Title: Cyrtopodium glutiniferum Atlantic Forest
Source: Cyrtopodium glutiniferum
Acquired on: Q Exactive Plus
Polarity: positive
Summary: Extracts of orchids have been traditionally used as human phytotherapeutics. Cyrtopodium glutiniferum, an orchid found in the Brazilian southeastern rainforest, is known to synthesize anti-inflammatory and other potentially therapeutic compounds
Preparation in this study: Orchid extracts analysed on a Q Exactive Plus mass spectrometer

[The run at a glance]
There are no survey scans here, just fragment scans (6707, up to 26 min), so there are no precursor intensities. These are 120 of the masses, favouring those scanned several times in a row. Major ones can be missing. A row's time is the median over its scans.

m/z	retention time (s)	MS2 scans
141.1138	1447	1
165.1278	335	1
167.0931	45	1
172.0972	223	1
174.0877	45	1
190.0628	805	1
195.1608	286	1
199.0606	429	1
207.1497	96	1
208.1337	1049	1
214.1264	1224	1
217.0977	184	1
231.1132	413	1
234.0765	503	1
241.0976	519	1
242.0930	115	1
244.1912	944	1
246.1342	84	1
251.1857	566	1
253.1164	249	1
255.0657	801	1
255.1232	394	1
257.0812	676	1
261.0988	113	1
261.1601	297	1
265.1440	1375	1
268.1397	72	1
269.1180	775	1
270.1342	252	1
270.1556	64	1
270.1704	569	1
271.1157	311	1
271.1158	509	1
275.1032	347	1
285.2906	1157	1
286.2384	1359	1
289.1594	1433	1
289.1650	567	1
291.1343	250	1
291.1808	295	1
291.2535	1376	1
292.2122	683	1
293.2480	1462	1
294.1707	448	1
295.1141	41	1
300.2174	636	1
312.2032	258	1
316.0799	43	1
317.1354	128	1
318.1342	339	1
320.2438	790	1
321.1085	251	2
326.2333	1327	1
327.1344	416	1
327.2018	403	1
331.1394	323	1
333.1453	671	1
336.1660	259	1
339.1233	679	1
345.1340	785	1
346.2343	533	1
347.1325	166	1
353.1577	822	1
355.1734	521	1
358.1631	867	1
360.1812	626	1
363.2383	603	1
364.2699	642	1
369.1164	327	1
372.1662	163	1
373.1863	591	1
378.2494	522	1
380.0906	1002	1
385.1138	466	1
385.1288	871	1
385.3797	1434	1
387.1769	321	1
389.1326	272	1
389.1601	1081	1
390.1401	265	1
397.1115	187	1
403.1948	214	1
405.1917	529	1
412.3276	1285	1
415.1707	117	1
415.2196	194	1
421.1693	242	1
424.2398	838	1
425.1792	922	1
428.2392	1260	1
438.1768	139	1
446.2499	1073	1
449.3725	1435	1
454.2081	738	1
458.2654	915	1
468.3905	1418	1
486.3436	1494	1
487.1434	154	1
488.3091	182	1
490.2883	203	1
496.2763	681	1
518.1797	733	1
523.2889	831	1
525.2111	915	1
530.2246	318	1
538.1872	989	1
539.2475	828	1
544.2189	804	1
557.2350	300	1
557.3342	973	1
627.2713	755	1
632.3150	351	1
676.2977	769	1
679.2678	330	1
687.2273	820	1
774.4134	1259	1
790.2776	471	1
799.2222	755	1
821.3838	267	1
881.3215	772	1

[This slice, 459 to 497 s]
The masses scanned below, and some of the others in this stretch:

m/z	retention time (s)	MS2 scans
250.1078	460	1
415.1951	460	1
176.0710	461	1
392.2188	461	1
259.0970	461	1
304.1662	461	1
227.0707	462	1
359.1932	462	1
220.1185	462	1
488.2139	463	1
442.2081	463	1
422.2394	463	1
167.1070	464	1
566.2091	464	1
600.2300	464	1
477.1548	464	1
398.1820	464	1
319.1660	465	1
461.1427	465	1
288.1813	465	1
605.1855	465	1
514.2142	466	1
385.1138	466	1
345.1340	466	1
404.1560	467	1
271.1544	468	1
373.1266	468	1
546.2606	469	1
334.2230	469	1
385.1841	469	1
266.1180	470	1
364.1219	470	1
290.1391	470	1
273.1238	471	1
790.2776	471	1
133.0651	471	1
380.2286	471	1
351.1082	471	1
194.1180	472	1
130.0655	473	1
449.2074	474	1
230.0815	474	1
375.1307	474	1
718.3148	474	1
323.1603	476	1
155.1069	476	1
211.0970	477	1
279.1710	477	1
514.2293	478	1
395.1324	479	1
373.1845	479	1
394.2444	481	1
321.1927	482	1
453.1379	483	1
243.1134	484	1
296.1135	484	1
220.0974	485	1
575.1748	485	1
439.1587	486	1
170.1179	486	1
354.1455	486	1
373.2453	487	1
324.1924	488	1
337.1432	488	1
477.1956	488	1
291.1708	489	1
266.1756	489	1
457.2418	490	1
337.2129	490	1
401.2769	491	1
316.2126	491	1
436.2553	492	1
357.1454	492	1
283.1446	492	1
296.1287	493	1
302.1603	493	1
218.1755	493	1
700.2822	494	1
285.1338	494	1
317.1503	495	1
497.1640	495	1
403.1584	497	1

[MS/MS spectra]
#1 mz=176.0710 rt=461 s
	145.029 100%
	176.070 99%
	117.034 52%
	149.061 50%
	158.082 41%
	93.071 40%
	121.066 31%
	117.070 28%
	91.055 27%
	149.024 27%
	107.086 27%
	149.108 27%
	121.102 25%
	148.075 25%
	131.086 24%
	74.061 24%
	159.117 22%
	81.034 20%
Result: [M+H-H2O]+ of C10H11NO3; probably Ferulamide, COc1cc(C=CC(N)=O)ccc1O or a near isomer. (p = 0.75).
Peaks: 81.034 C5H5O+ loss of C5H5NO; 91.055 C7H7+ loss of C3H3NO2; 93.071 C7H9+ loss of C3HNO2; 117.034 C8H5O+ loss of C2H5NO; 117.070 C9H9+ loss of CHNO2; 121.066 C8H9O+ loss of C2HNO; 145.029 C9H5O2+ loss of CH5N; 149.061 C9H9O2+ loss of HCN; 176.070 C10H10NO2+ precursor

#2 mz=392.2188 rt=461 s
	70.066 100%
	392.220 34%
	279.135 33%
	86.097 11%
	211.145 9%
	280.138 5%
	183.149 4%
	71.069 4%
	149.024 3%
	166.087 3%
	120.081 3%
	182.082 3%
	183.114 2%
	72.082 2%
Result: [M+H]+ of C20H29N3O5; a weak lead is Ile-Pro-Tyr, CCC(C)C(N)C(=O)N1CCCC1C(=O)NC(Cc1ccc(O)cc1)C(=O)O or something close to it. (p = 0.53). Likely class: Carboxylic acids and derivatives.
Peaks: 70.066 C4H8N+; 86.097 C5H12N+; 183.149 C10H19N2O+; 211.145 C11H19N2O2+; 279.135 C14H19N2O4+; 392.220 C20H30N3O5+ precursor
Structure candidates for C20H29N3O5 [M+H]+, most likely first: Ile-Pro-Tyr, CCC(C)C(N)C(=O)N1CCCC1C(=O)NC(Cc1ccc(O)cc1)C(=O)O: 0.29; Leu-Pro-Tyr, CC(C)CC(N)C(=O)N1CCCC1C(=O)NC(Cc1ccc(O)cc1)C(=O)O: 0.15; something else: 0.56

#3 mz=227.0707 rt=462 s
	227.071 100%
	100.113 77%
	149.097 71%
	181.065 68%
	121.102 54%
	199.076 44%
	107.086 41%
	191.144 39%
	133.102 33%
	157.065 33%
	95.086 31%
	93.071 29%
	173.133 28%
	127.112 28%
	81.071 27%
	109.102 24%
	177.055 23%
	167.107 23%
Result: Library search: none. Formula: undetermined. Losses from the precursor: CO to 199.076, CH2O2 to 181.065. Fragments with one fitting formula: 157.065 C11H9O+, 149.097 C10H13O+.

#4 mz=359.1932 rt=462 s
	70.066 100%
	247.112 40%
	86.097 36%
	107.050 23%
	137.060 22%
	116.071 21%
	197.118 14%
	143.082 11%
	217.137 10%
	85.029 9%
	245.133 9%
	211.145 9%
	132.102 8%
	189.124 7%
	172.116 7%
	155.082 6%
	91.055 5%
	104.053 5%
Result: Best ion formula, uncertain: C15H27N4O6+. The call may need more than this one scan. (p = 0.66).
Peaks: 70.066 C4H8N+; 85.029 C4H5O2+; 86.097 C5H12N+; 91.055 C7H7+; 107.050 C7H7O+; 116.071 C5H10NO2+; 132.102 C6H14NO2+; 137.060 C8H9O2+; 143.082 C6H11N2O2+; 155.082 C7H11N2O2+; 189.124 C8H17N2O3+; 197.118 C11H17O3+; 211.145 C11H19N2O2+

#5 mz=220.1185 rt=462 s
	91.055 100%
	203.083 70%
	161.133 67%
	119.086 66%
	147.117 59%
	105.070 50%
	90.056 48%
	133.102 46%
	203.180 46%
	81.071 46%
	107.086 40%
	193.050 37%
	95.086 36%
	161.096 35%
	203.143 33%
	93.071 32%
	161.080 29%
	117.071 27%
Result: Ion C9H18NO5+, likely [M+H]+ of C9H17NO5; structure open.

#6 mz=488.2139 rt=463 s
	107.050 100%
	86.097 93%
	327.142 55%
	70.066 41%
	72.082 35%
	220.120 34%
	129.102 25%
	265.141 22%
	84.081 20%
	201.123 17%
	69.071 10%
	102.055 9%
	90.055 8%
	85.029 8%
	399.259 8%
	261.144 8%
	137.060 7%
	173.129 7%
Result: Best ion formula, uncertain: C22H34NO11+. The call may need more than this one scan. (p = 0.70).
Peaks: 69.071 C5H9+; 85.029 C4H5O2+; 107.050 C7H7O+; 137.060 C8H9O2+; 220.120 C9H18NO5+

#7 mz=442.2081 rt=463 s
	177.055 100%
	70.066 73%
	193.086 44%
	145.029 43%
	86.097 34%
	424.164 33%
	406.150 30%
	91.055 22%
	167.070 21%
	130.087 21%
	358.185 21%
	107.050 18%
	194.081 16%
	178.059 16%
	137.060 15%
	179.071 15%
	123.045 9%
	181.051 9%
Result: Best ion formula, uncertain: C21H32NO9+. (p = 0.84).
Peaks: 91.055 C7H7+; 107.050 C7H7O+; 123.045 C7H7O2+; 137.060 C8H9O2+; 145.029 C9H5O2+; 167.070 C9H11O3+; 177.055 C10H9O3+; 179.071 C10H11O3+; 181.051 C9H9O4+; 193.086 C11H13O3+; 194.081 C10H12NO3+

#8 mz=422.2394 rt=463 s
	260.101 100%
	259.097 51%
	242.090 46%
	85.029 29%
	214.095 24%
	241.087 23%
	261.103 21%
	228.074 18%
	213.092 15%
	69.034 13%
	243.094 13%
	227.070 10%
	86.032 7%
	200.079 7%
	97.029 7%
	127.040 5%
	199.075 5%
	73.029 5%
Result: Best ion formula, uncertain: C19H36NO9+. The call may need more than this one scan. Much of the strong signal is not assigned to this ion.

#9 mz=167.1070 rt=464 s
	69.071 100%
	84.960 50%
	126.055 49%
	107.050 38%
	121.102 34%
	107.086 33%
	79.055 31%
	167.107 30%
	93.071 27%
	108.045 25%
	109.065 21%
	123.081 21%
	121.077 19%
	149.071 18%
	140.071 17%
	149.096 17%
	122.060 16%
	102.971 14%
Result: Ion C10H15O2+, likely [M+H]+ of C10H14O2; structure open. (p = 0.82).
Peaks: 69.071 C5H9+ loss of C5H6O2; 79.055 C6H7+ loss of C4H8O2; 93.071 C7H9+ loss of C3H6O2; 107.050 C7H7O+ loss of C3H8O; 107.086 C8H11+ loss of C2H4O2; 109.065 C7H9O+ loss of C3H6O; 121.102 C9H13+ loss of CH2O2; 123.081 C8H11O+ loss of C2H4O; 149.096 C10H13O+ loss of H2O; 167.107 C10H15O2+ precursor

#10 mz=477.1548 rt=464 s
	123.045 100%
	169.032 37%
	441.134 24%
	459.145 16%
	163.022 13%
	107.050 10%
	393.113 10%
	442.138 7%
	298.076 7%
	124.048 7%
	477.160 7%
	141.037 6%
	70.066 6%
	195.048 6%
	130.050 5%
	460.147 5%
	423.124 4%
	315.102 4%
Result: Best ion formula, uncertain: C19H29N2O10S+. (p = 0.80).
Peaks: 70.066 C4H8N+; 107.050 C7H7O+; 123.045 C7H7O2+; 130.050 C5H8NO3+; 141.037 C7H9OS+; 163.022 C9H7OS+; 169.032 C8H9O2S+; 195.048 C10H11O2S+; 298.076 C13H16NO5S+; 393.113 C18H21N2O6S+; 423.124 C19H23N2O7S+ loss of 3 H2O; 441.134 C19H25N2O8S+ loss of 2 H2O; 459.145 C19H27N2O9S+ loss of H2O; 477.160 C19H29N2O10S+ precursor

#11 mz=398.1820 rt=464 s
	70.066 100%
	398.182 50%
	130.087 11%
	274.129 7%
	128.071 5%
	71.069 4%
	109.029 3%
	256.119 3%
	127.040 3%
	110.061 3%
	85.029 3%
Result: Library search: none. Candidate ion formulas, none certain: C19H28NO8+, score 0.84. Fragments with one fitting formula: 130.087 C6H12NO2+, 128.071 C6H10NO2+, 70.066 C4H8N+.

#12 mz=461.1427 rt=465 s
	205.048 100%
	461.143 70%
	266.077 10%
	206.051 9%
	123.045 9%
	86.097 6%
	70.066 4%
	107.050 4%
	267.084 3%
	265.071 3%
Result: Ion C21H26NaO10+, likely [M+Na]+ of C21H26O10; structure open. (p = 0.80).
Peaks: 123.045 C7H7O2+; 205.048 C9H10NaO4+; 461.143 C21H26NaO10+ precursor

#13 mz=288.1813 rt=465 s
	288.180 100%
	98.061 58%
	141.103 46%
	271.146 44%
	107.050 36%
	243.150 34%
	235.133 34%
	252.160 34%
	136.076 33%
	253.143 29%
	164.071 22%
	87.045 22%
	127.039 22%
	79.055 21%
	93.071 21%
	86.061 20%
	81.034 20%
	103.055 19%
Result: Best ion formula, uncertain: C14H26NO5+. Another ion of the same compound would help confirm this. (p = 0.89).
Peaks: 79.055 C6H7+; 81.034 C5H5O+; 87.045 C4H7O2+; 93.071 C7H9+; 103.055 C8H7+; 107.050 C7H7O+; 127.039 C6H7O3+; 235.133 C14H19O3+ loss of 2 H2O + NH3; 252.160 C14H22NO3+ loss of 2 H2O; 288.180 C14H26NO5+ precursor

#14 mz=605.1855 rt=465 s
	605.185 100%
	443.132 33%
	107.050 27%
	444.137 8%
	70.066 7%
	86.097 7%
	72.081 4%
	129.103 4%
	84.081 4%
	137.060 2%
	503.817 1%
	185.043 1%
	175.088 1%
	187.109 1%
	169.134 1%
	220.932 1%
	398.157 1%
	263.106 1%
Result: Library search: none. Formula: undetermined. Fragments with one fitting formula: 129.103 C6H13N2O+, 107.050 C7H7O+, 86.097 C5H12N+, 84.081 C5H10N+, 72.081 C4H10N+, 70.066 C4H8N+.

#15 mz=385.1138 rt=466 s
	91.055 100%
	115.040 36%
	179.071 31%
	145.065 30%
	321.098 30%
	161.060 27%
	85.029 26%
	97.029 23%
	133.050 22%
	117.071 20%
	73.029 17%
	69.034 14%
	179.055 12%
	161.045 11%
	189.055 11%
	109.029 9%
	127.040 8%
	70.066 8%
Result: Best ion formula, uncertain: C17H21O10+. (p = 0.82).
Peaks: 69.034 C4H5O+; 73.029 C3H5O2+; 85.029 C4H5O2+; 91.055 C7H7+; 97.029 C5H5O2+; 109.029 C6H5O2+; 115.040 C5H7O3+; 117.071 C9H9+; 127.040 C6H7O3+; 133.050 C5H9O4+; 145.065 C10H9O+; 161.045 C6H9O5+; 161.060 C10H9O2+; 179.055 C6H11O6+; 179.071 C10H11O3+; 189.055 C11H9O3+; 321.098 C16H17O7+ loss of CH2O2 + H2O

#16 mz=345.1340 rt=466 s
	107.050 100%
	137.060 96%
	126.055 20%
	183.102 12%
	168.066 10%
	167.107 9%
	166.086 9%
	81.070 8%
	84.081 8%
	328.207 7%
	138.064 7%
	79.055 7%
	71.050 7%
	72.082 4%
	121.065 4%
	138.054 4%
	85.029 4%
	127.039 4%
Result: Ion C19H21O6+, likely [M+H]+ of C19H20O6; structure open. (p = 0.78).
Peaks: 71.050 C4H7O+; 79.055 C6H7+; 81.070 C6H9+; 85.029 C4H5O2+; 107.050 C7H7O+; 121.065 C8H9O+; 137.060 C8H9O2+; 167.107 C10H15O2+; 183.102 C10H15O3+

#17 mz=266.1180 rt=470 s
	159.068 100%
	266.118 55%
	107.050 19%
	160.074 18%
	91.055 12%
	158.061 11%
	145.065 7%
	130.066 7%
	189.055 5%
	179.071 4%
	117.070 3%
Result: Ion C17H16NO2+, likely [M+H]+ of C17H15NO2; structure open. (p = 0.91).
Peaks: 91.055 C7H7+; 107.050 C7H7O+; 130.066 C9H8N+; 145.065 C10H9O+; 158.061 C10H8NO+; 159.068 C10H9NO+•; 266.118 C17H16NO2+ precursor

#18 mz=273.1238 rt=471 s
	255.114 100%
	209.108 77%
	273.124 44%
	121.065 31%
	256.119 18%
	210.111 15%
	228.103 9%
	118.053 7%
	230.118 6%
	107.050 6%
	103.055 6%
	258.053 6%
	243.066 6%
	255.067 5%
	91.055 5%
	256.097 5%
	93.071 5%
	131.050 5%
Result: The ion is C15H17N2O3+. (p = 1.00). Likely class: Carboxylic acids and derivatives.
Peaks: 91.055 C7H7+; 93.071 C7H9+; 103.055 C8H7+; 107.050 C7H7O+; 121.065 C8H9O+; 131.050 C9H7O+; 209.108 C14H13N2+ loss of CH2O2 + H2O; 228.103 C14H14NO2+ loss of CH3NO; 230.118 C14H16NO2+ loss of HNCO; 255.114 C15H15N2O2+ loss of H2O; 273.124 C15H17N2O3+ precursor

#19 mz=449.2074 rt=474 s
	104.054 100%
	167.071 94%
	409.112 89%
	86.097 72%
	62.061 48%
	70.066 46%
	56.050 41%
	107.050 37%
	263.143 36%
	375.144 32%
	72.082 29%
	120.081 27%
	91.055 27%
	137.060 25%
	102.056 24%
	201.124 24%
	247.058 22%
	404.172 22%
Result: Ion C18H33N4O7S+, likely [M+H]+ of C18H32N4O7S; structure open. (p = 0.96).
Peaks: 56.050 C3H6N+; 62.061 C2H8NO+; 70.066 C4H8N+; 72.082 C4H10N+; 86.097 C5H12N+; 91.055 C7H7+; 102.056 C4H8NO2+; 104.054 C4H10NS+; 107.050 C7H7O+; 120.081 C8H10N+; 137.060 C8H9O2+; 167.071 C9H11O3+; 201.124 C9H17N2O3+; 247.058 C8H11N2O7+; 263.143 C11H23N2O3S+

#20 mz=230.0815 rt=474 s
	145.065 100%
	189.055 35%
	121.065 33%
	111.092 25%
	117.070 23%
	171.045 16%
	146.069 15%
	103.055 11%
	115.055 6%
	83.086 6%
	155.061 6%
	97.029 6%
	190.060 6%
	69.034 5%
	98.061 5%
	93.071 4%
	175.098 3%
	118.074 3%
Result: The ion is C13H12NO3+. Another ion of the same compound would help confirm this. (p = 0.96).
Peaks: 69.034 C4H5O+; 93.071 C7H9+; 97.029 C5H5O2+; 98.061 C5H8NO+; 103.055 C8H7+; 115.055 C9H7+; 117.070 C9H9+; 121.065 C8H9O+; 145.065 C10H9O+ loss of C3H3NO2; 171.045 C11H7O2+ loss of C2H5NO; 189.055 C11H9O3+ loss of C2H3N

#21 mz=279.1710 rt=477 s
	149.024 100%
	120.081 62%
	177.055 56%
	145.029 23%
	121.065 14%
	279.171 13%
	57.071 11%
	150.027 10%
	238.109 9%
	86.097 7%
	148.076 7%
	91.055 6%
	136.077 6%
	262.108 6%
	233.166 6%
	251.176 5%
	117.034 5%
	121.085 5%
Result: Ion C15H23N2O3+, likely [M+H]+ of C15H22N2O3; structure open. (p = 0.84).
Peaks: 57.071 C4H9+; 86.097 C5H12N+; 91.055 C7H7+; 117.034 C8H5O+; 120.081 C8H10N+; 121.065 C8H9O+; 136.077 C8H10NO+; 145.029 C9H5O2+; 148.076 C9H10NO+; 149.024 C8H5O3+; 177.055 C10H9O3+; 233.166 C14H21N2O+ loss of CH2O2; 251.176 C14H23N2O2+ loss of CO; 279.171 C15H23N2O3+ precursor
Structure candidates for C15H22N2O3 [M+H]+, most likely first: H-Leu-Phe-OH, CC(C)CC(N)C(=O)NC(Cc1ccccc1)C(=O)O: 0.15; something else: 0.85

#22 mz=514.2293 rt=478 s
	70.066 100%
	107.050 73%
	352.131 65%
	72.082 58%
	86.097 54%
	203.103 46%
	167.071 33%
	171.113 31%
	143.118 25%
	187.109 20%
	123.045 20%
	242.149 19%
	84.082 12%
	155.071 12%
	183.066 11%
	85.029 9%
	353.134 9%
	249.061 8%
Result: The ion is C24H36NO11+. (p = 0.99).
Peaks: 85.029 C4H5O2+; 107.050 C7H7O+; 123.045 C7H7O2+; 155.071 C8H11O3+; 167.071 C9H11O3+; 183.066 C9H11O4+; 249.061 C9H13O8+

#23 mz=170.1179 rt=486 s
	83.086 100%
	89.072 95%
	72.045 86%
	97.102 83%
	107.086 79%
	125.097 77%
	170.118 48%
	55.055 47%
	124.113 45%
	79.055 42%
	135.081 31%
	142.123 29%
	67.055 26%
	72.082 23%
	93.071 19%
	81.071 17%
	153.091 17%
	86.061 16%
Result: The ion is C9H16NO2+. (p = 1.00).
Peaks: 55.055 C4H7+; 67.055 C5H7+; 72.045 C3H6NO+ loss of C6H10O; 72.082 C4H10N+ loss of C5H6O2; 79.055 C6H7+ loss of C3H9NO2; 81.071 C6H9+ loss of C3H7NO2; 83.086 C6H11+ loss of C3H5NO2; 86.061 C4H8NO+ loss of C5H8O; 93.071 C7H9+ loss of C2H7NO2; 97.102 C7H13+ loss of C2H3NO2; 107.086 C8H11+ loss of CH5NO2; 124.113 C8H14N+ loss of CH2O2; 125.097 C8H13O+ loss of CH3NO; 135.081 C9H11O+ loss of H2O + NH3; 142.123 C8H16NO+ loss of CO; 153.091 C9H13O2+ loss of NH3; 170.118 C9H16NO2+ precursor

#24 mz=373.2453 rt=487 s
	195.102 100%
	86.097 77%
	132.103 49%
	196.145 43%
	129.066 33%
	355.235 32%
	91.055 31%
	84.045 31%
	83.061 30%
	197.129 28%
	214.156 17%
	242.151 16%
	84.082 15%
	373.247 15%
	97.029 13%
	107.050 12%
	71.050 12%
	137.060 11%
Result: Best ion formula, uncertain: C17H33N4O5+. (p = 0.60).
Peaks: 71.050 C4H7O+; 83.061 C4H7N2+; 84.045 C4H6NO+; 84.082 C5H10N+; 86.097 C5H12N+; 91.055 C7H7+; 97.029 C5H5O2+; 107.050 C7H7O+; 129.066 C5H9N2O2+; 132.103 C6H14NO2+; 137.060 C8H9O2+; 195.102 C11H15O3+; 196.145 C10H18N3O+; 197.129 C10H17N2O2+; 214.156 C10H20N3O2+; 242.151 C11H20N3O3+; 355.235 C17H31N4O4+ loss of H2O; 373.247 C17H33N4O5+ precursor
Structure candidates for C17H32N4O5 [M+H]+, most likely first: Gln-Ile-Leu, CCC(C)C(NC(=O)C(N)CCC(N)=O)C(=O)NC(CC(C)C)C(=O)O: 0.10; Leu-Gln-Ile, CCC(C)C(NC(=O)C(CCC(N)=O)NC(=O)C(N)CC(C)C)C(=O)O: 0.08; Gln-Ile-Ile, CCC(C)C(NC(=O)C(NC(=O)C(N)CCC(N)=O)C(C)CC)C(=O)O: 0.07; Leu-Gln-Leu, CC(C)CC(N)C(=O)NC(CCC(N)=O)C(=O)NC(CC(C)C)C(=O)O: 0.05; Ile-Gln-Ile, CCC(C)C(N)C(=O)NC(CCC(N)=O)C(=O)NC(C(=O)O)C(C)CC: 0.05; something else: 0.65

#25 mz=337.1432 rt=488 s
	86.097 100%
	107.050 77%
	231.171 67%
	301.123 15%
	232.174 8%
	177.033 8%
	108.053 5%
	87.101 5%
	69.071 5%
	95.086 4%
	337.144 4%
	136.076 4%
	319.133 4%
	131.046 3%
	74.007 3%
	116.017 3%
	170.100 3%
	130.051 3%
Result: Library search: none. Candidate ion formulas, none certain: C13H25N2O6S+, score 0.85. Top candidate: [M+H]+ of C13H24N2O6S. Under C13H25N2O6S+: fragment formulas: 301.123 C13H21N2O4S+, 231.171 C11H23N2O3+, 177.033 C5H9N2O3S+, 107.050 C7H7O+, 95.086 C7H11+, 86.097 C5H12N+, 69.071 C5H9+. Losses from the precursor: 2 H2O to 301.123.

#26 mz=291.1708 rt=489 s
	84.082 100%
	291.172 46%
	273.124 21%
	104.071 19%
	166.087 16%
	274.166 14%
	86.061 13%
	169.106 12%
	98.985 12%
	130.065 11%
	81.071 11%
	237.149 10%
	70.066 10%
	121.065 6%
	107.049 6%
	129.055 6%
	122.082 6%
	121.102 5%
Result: The ion is C16H23N2O3+. (p = 0.94).
Peaks: 70.066 C4H8N+; 81.071 C6H9+; 84.082 C5H10N+; 86.061 C4H8NO+; 104.071 C4H10NO2+; 107.049 C7H7O+; 121.065 C8H9O+; 121.102 C9H13+; 122.082 C4H12NO3+; 129.055 C6H9O3+; 130.065 C9H8N+; 166.087 C9H12NO2+; 291.172 C16H23N2O3+ precursor

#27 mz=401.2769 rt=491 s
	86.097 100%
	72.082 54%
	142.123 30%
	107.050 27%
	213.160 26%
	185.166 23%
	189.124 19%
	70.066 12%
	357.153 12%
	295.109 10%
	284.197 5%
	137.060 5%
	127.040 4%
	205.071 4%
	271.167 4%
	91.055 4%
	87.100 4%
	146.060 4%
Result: Ion C19H37N4O5+, likely [M+H]+ of C19H36N4O5; structure open. (p = 0.93). Likely class: Polypeptides.
Peaks: 70.066 C4H8N+; 72.082 C4H10N+; 86.097 C5H12N+; 91.055 C7H7+; 107.050 C7H7O+; 127.040 C6H7O3+; 137.060 C8H9O2+; 142.123 C8H16NO+; 146.060 C9H8NO+; 185.166 C10H21N2O+; 189.124 C8H17N2O3+; 271.167 C13H23N2O4+

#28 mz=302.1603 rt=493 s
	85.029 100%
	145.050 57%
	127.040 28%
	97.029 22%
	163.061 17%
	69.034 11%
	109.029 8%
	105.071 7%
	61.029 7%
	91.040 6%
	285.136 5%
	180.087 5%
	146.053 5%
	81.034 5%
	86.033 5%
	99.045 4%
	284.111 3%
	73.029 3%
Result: Phenylethyl 2-Glucoside, C14H20O6, [M+NH4]+, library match (level 2). SMILES OCC1OC(OCCc2ccccc2)C(O)C(O)C1O Isomers are not excluded. Class: Organic oxygen compounds / Organooxygen compounds.
Peaks: 61.029 C2H5O2+; 69.034 C4H5O+; 73.029 C3H5O2+; 81.034 C5H5O+; 85.029 C4H5O2+; 91.040 C3H7O3+; 97.029 C5H5O2+; 99.045 C5H7O2+; 105.071 C8H9+; 109.029 C6H5O2+; 127.040 C6H7O3+; 145.050 C6H9O4+; 163.061 C6H11O5+; 180.087 C6H14NO5+

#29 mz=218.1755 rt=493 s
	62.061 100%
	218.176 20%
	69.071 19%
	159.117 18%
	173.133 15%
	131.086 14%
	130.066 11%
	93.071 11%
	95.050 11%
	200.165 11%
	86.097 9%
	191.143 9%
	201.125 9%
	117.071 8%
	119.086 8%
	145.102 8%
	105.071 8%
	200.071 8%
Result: Ion C11H24NO3+, likely [M+H]+ of C11H23NO3; structure open. (p = 0.95).
Peaks: 62.061 C2H8NO+; 69.071 C5H9+; 86.097 C5H12N+; 93.071 C7H9+; 95.050 C6H7O+; 105.071 C8H9+; 117.071 C9H9+; 119.086 C9H11+; 200.165 C11H22NO2+ loss of H2O; 218.176 C11H24NO3+ precursor

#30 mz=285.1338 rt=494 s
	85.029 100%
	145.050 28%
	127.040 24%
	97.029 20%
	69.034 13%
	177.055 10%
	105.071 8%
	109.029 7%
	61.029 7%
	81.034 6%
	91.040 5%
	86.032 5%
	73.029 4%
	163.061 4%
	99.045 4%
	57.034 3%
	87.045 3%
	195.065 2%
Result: Elutes with scan 28, and together they fit one molecule, C14H20O6, as [M+NH4]+ there and [M+H]+ here. [M+H]+ of C14H20O6. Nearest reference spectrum Phenylethyl 2-Glucoside, OCC1OC(OCCc2ccccc2)C(O)C(O)C1O; the fit is partial, so an isomer is as likely. Class: Organooxygen compounds.
Peaks: 73.029 C3H5O2+; 81.034 C5H5O+; 85.029 C4H5O2+; 87.045 C4H7O2+; 91.040 C3H7O3+; 97.029 C5H5O2+; 105.071 C8H9+; 109.029 C6H5O2+; 127.040 C6H7O3+; 145.050 C6H9O4+

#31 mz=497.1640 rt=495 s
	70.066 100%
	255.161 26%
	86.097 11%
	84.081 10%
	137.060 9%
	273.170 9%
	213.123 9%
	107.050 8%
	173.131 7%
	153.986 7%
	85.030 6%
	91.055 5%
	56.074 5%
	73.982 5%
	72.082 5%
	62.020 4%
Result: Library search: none. Formula: undetermined. Fragments with one fitting formula: 107.050 C7H7O+, 91.055 C7H7+, 86.097 C5H12N+, 84.081 C5H10N+.

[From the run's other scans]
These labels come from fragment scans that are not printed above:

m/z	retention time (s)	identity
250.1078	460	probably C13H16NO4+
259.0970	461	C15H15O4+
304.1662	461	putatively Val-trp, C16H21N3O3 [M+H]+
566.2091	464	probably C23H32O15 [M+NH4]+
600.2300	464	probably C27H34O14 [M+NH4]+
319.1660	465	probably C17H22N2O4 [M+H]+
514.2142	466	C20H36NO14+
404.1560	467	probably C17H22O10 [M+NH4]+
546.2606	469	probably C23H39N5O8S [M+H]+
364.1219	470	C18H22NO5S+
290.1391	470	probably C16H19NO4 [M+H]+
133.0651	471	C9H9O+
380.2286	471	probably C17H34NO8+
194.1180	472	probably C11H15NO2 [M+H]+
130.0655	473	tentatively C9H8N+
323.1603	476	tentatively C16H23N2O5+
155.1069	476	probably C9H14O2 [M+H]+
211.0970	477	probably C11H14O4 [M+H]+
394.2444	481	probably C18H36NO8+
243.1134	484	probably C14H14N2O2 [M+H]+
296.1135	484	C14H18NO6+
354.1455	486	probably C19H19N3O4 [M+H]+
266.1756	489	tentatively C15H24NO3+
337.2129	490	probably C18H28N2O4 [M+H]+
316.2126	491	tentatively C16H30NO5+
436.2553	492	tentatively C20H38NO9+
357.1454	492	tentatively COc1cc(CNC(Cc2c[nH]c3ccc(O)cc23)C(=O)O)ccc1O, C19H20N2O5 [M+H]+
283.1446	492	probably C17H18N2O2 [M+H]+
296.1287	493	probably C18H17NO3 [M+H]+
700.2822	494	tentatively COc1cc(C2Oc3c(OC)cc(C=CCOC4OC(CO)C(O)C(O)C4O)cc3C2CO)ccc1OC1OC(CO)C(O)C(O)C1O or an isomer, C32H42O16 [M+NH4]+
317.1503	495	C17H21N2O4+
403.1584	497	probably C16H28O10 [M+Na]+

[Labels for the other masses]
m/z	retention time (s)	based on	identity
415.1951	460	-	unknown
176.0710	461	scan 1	likely Ferulamide or an isomer, C10H11NO3 [M+H-H2O]+
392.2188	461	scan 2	tentatively Ile-Pro-Tyr or an isomer, C20H29N3O5 [M+H]+
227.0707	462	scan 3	unknown
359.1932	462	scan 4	tentatively C15H27N4O6+
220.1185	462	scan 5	probably C9H17NO5 [M+H]+
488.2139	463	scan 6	tentatively C22H34NO11+
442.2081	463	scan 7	tentatively C21H32NO9+
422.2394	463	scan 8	tentatively C19H36NO9+ (the spectrum may be mixed)
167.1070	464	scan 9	probably C10H14O2 [M+H]+
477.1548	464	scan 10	tentatively C19H29N2O10S+
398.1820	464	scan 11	unknown
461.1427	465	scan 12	probably C21H26O10 [M+Na]+
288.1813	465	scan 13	tentatively C14H26NO5+
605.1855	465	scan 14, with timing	probably [M+Na]+ of the molecule that gives 600.2300 (C27H34O14)
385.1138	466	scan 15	tentatively C17H21O10+
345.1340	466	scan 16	probably C19H20O6 [M+H]+
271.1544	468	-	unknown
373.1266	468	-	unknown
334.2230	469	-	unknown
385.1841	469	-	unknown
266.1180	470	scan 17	probably C17H15NO2 [M+H]+
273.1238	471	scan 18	C15H17N2O3+
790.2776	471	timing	probably [2M+NH4]+ of the molecule that gives 404.1560 (C17H22O10)
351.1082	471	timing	probably [M+H-2H2O]+ of the molecule that gives 404.1560 (C17H22O10)
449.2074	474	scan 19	probably C18H32N4O7S [M+H]+
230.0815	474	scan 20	probably C13H12NO3+
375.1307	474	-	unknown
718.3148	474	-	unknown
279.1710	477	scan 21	probably C15H22N2O3 [M+H]+
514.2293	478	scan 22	C24H36NO11+
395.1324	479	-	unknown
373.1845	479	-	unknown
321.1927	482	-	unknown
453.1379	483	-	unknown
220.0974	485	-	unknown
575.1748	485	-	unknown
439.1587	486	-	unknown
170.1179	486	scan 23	C9H16NO2+
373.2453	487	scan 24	tentatively C17H33N4O5+
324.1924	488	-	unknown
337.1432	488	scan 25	unknown
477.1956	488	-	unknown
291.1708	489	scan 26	C16H23N2O3+
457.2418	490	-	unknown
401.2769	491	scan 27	probably C19H36N4O5 [M+H]+
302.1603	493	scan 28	putatively Phenylethyl 2-Glucoside or an isomer, C14H20O6 [M+NH4]+
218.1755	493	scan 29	probably C11H23NO3 [M+H]+
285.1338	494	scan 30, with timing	probably [M+H]+ of the molecule that gives 302.1603 (putatively Phenylethyl 2-Glucoside or an isomer)
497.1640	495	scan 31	unknown

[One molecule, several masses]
- At 464 s, 2 masses probably come from one molecule, C27H34O14: 600.2300 [M+NH4]+ and 605.1855 [M+Na]+.
- At 467 s, 3 masses probably come from one molecule, C17H22O10: 404.1560 [M+NH4]+, 351.1082 [M+H-2H2O]+ and 790.2776 [2M+NH4]+.
- At 493 s, 2 masses probably come from one molecule, putatively Phenylethyl 2-Glucoside or an isomer (C14H20O6): 302.1603 [M+NH4]+ and 285.1338 [M+H]+.